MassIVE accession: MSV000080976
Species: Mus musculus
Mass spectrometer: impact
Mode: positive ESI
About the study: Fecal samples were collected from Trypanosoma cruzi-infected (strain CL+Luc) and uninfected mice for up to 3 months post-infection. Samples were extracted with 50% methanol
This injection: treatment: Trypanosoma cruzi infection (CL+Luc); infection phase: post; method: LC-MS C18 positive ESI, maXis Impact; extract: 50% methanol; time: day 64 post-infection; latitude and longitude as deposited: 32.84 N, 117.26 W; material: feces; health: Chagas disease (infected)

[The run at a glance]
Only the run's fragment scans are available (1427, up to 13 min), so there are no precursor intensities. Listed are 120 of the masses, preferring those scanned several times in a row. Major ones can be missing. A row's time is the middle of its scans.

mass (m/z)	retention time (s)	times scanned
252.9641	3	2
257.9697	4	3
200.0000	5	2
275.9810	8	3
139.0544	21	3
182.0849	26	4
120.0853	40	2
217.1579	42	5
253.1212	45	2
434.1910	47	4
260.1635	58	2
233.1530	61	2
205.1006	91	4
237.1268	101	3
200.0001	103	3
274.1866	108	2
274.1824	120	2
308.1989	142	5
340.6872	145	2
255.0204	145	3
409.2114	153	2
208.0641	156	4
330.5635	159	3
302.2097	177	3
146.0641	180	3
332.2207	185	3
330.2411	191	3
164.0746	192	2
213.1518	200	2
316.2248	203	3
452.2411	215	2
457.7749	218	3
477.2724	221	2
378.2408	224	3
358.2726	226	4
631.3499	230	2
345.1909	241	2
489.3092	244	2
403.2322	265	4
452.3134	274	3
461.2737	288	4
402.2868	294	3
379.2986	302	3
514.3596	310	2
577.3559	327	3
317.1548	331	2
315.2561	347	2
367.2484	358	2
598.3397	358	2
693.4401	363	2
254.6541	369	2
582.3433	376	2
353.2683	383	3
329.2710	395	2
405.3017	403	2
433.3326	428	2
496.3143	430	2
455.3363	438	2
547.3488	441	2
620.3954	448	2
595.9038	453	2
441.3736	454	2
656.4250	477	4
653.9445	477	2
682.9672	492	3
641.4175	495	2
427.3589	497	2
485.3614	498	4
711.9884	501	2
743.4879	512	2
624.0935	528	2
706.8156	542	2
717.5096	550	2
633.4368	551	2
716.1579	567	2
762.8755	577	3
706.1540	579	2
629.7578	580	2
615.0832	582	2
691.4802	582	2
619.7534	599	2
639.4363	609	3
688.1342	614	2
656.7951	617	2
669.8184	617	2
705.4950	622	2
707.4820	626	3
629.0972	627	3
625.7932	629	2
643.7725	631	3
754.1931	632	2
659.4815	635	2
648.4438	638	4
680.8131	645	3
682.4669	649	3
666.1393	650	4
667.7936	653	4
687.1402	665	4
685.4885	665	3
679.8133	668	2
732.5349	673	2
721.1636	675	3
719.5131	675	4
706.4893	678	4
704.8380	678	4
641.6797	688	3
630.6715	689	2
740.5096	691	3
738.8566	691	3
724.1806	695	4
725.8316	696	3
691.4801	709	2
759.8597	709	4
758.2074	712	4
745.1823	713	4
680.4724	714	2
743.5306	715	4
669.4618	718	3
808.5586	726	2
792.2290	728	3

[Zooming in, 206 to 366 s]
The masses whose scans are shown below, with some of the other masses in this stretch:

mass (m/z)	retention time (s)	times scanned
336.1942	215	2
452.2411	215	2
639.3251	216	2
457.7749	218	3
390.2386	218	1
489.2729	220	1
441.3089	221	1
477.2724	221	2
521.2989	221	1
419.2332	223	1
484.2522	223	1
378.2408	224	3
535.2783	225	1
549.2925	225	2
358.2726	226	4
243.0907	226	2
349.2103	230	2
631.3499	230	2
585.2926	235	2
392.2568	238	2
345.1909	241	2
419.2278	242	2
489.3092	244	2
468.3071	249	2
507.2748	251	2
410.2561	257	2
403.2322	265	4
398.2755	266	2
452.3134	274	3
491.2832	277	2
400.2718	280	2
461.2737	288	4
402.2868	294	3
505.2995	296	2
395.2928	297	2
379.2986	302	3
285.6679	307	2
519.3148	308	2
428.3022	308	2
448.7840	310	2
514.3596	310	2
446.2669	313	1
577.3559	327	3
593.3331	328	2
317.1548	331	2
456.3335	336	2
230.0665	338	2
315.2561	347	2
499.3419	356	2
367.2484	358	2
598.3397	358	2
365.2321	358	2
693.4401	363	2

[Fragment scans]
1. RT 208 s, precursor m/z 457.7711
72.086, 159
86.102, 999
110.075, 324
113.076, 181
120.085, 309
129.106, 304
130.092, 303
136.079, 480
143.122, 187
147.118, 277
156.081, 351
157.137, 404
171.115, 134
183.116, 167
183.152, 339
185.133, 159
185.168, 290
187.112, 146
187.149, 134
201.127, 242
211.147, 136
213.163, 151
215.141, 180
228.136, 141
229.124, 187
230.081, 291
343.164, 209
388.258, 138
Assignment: No annotation.

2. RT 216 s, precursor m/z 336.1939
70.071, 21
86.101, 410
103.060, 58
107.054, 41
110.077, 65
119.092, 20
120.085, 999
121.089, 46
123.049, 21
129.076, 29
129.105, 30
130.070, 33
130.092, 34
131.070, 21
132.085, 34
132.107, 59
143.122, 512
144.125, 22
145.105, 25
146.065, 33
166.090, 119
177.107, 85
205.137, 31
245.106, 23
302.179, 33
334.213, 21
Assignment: Ion formula C17H26N3O4+; adduct and structure open. Some main peaks are unassigned, so the spectrum may be mixed.

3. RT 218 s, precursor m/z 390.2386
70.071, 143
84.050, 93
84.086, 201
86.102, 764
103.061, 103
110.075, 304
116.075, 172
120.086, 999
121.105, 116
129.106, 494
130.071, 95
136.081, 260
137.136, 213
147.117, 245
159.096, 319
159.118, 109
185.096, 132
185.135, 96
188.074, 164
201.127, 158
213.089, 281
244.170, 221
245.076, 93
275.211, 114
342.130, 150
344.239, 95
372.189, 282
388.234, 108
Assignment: No confident match or formula.

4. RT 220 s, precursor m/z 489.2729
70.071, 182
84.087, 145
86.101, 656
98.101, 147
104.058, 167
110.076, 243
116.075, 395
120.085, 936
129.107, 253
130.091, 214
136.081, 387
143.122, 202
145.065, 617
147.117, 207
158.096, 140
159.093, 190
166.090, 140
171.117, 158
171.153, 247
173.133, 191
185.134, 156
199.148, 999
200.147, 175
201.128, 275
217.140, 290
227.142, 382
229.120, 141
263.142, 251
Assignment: Best ion formula, uncertain: C25H37N4O6+.

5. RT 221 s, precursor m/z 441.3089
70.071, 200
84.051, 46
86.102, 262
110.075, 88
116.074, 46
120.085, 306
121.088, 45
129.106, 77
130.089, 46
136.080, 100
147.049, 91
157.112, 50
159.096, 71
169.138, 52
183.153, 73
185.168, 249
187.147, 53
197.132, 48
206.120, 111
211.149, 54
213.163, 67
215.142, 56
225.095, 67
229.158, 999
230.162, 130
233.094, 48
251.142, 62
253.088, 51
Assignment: Best ion formula, uncertain: C22H41N4O5+. A better scan would help confirm this.

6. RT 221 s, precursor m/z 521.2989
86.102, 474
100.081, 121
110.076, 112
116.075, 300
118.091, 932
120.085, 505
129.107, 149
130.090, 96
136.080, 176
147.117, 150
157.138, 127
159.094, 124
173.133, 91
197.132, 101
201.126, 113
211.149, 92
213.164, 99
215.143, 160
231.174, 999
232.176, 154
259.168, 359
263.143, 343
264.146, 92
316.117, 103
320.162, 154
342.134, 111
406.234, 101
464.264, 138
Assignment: Best ion formula, uncertain: C26H41N4O7+.

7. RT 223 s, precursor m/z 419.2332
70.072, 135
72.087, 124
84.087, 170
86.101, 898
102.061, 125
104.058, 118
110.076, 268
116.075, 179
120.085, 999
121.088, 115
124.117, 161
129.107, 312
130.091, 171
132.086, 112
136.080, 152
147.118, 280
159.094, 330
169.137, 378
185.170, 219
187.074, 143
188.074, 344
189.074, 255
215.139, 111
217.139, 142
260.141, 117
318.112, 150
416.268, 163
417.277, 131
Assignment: Best ion formula, uncertain: C21H31N4O5+. A better scan would help confirm this. Some main peaks are unassigned, so the spectrum may be mixed.

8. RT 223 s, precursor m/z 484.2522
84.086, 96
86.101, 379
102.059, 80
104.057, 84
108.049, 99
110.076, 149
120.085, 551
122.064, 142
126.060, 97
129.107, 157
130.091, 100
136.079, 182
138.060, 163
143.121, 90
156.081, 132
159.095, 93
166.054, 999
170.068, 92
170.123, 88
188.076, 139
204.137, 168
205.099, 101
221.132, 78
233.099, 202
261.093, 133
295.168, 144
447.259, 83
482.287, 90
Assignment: Unknown.

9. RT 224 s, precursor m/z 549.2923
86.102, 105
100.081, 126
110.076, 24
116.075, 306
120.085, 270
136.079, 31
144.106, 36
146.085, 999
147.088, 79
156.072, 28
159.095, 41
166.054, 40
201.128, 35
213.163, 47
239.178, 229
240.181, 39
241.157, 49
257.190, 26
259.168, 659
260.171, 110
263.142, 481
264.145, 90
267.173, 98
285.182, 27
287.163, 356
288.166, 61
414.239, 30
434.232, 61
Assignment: Best ion formula, uncertain: C27H41N4O8+. Confidence 0.63.
Annotated peaks:
- m/z 213.163 C16H21+
- m/z 239.178 C13H23N2O2+
- m/z 241.157 C12H21N2O3+
- m/z 267.173 C14H23N2O3+
- m/z 287.163 C13H23N2O5+
- m/z 434.232 C22H32N3O6+

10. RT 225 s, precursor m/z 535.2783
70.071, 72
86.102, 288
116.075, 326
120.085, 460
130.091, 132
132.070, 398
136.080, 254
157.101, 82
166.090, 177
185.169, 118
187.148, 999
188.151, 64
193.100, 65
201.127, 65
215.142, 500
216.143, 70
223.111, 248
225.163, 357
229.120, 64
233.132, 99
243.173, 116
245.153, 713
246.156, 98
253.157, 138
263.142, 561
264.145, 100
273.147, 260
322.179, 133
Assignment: Ion C26H39N4O8+, likely [M+H]+ of C26H38N4O8; structure open. A better scan would help confirm this. Confidence 0.85.
Annotated peaks:
- m/z 157.101 C12H13+
- m/z 187.148 C14H19+
- m/z 193.100 C10H13N2O2+
- m/z 215.142 C10H19N2O3+
- m/z 225.163 C17H21+
- m/z 229.120 C10H17N2O4+
- m/z 233.132 C18H17+
- m/z 243.173 C12H23N2O3+
- m/z 245.153 C11H21N2O4+
- m/z 253.157 C13H21N2O3+
- m/z 263.142 C14H19N2O3+
- m/z 273.147 C12H21N2O5+
- m/z 322.179 C16H24N3O4+

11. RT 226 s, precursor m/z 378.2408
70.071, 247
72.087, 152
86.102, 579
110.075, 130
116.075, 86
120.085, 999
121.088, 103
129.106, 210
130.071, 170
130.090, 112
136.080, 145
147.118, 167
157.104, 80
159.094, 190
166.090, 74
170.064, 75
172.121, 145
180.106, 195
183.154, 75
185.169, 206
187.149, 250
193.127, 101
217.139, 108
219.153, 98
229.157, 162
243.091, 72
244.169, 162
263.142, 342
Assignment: Best ion formula, uncertain: C20H32N3O4+. Some main peaks are unassigned, so the spectrum may be mixed.

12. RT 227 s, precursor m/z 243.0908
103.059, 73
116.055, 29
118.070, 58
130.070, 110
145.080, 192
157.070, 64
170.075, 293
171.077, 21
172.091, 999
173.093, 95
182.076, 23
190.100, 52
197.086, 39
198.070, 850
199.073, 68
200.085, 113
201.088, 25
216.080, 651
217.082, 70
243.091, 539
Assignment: Best ion formula, uncertain: C12H11N4O2+. A better scan would help confirm this. Some main peaks are unassigned, so the spectrum may be mixed.

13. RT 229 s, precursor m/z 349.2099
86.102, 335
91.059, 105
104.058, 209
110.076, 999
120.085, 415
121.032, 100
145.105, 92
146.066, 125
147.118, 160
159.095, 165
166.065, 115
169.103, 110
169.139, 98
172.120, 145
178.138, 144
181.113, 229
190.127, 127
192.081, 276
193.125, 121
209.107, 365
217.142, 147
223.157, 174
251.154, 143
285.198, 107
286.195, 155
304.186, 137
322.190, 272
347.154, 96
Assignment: Unknown.

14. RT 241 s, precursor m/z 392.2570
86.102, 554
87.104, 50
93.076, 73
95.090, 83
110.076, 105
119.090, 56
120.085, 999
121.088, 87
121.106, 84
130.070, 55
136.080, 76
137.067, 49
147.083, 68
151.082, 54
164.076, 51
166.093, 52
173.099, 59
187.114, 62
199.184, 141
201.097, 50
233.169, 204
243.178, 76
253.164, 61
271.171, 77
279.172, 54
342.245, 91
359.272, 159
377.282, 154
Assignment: Ion C21H34N3O4+, likely [M+H]+ of C21H33N3O4; structure open. Some main peaks are unassigned, so the spectrum may be mixed.

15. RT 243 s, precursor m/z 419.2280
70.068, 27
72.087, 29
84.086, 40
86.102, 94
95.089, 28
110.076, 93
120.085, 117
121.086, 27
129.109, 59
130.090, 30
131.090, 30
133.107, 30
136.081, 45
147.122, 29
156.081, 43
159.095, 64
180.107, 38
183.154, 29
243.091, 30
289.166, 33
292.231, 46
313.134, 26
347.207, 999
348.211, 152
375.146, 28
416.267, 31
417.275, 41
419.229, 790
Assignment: Ion C18H36NaO9+, likely [M+Na]+ of C18H36O9; structure open. Confidence 0.83. Likely class: Carboxylic acids and derivatives. A better scan would help confirm this.
Ranked candidates for C18H36O9 [M+Na]+:
- CCCOCCOCCOCCOCCOCCOCCOCCC(=O)O: 5%
- O=C(O)CCOCCCOCCCOCCCOCCCOCC(O)CO (in silico): 3%
- CC(C)OCCOCCOCCOCCOCCOCCOCCC(=O)O: 3%
- none of these: 89%

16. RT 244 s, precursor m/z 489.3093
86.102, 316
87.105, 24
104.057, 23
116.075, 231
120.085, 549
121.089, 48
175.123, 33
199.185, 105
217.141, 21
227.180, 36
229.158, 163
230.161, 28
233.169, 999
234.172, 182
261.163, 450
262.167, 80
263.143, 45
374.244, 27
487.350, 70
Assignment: Ion C26H41N4O5+, likely [M+H]+ of C26H40N4O5; structure open. Some main peaks are unassigned, so the spectrum may be mixed.

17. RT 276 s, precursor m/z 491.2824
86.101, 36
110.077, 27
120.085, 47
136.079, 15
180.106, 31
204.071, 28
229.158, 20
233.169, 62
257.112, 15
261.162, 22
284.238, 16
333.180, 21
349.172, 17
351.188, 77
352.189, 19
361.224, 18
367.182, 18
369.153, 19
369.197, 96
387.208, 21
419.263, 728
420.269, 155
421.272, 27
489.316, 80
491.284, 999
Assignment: Best ion formula, uncertain: C23H43N2O7S+. This ion alone may not settle the call. Confidence 0.52.
Annotated peaks:
- m/z 120.085 C5H14NS+
- m/z 180.106 C7H18NO2S+
- m/z 233.169 C11H25N2OS+
- m/z 351.188 C16H31O6S+
- m/z 369.197 C16H33O7S+
- m/z 419.263 C20H39N2O5S+
- m/z 491.284 C23H43N2O7S+ precursor

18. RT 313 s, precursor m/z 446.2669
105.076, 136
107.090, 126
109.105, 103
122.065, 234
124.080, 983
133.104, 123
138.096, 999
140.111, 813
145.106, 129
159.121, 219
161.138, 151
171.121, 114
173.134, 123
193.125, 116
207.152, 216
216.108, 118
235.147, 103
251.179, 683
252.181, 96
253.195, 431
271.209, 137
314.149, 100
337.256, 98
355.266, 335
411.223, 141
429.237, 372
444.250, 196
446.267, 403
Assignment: Unassigned.

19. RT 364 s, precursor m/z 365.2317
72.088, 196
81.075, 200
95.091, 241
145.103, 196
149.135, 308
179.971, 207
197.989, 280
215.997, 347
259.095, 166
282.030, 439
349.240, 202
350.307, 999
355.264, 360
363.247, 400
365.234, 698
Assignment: Unassigned.

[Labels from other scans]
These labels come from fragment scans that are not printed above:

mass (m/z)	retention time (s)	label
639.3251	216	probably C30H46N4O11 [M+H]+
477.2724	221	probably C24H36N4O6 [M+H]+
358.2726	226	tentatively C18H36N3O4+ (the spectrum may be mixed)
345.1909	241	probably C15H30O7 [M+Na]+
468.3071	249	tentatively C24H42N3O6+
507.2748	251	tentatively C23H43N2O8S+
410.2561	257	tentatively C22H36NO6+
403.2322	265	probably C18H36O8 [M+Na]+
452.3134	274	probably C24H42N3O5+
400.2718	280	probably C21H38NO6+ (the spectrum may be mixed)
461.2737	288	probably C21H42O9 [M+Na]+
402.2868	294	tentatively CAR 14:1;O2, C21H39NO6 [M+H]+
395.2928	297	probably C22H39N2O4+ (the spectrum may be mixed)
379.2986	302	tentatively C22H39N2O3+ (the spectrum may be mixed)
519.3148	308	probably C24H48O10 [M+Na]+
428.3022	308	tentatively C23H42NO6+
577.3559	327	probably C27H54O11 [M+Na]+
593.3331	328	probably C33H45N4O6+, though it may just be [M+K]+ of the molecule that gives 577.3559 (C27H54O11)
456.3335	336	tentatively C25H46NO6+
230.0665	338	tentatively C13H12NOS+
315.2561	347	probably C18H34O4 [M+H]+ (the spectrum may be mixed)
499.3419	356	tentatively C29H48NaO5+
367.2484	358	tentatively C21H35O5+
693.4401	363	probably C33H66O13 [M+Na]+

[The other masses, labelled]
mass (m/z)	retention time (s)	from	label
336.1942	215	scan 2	probably C17H26N3O4+ (the spectrum may be mixed)
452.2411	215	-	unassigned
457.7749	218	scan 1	unassigned
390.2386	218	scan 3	unassigned
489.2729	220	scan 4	tentatively C25H37N4O6+
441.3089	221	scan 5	tentatively C22H41N4O5+
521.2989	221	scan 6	tentatively C26H41N4O7+
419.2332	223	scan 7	tentatively C21H31N4O5+ (the spectrum may be mixed)
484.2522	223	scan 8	unassigned
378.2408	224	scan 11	tentatively C20H32N3O4+ (the spectrum may be mixed)
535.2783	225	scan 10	probably C26H38N4O8 [M+H]+
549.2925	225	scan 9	tentatively C27H41N4O8+
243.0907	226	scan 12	tentatively C12H11N4O2+ (the spectrum may be mixed)
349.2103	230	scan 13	unassigned
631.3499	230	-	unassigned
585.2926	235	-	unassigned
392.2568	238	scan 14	probably C21H33N3O4 [M+H]+ (the spectrum may be mixed)
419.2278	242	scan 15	probably C18H36O9 [M+Na]+
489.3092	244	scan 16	probably C26H40N4O5 [M+H]+ (the spectrum may be mixed)
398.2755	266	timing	probably [M+NH4]+ of the molecule that gives 403.2322 (C18H36O8)
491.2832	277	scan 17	tentatively C23H43N2O7S+
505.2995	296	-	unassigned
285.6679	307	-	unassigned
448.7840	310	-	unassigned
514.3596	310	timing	probably [M+NH4]+ of the molecule that gives 519.3148 (C24H48O10)
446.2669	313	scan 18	unassigned
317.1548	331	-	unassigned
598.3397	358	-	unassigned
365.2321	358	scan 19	unassigned

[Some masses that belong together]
- At 265 s, 2 masses probably come from one molecule, C18H36O8: 403.2322 [M+Na]+ and 398.2755 [M+NH4]+.
- At 308 s, 2 masses probably come from one molecule, C24H48O10: 519.3148 [M+Na]+ and 514.3596 [M+NH4]+.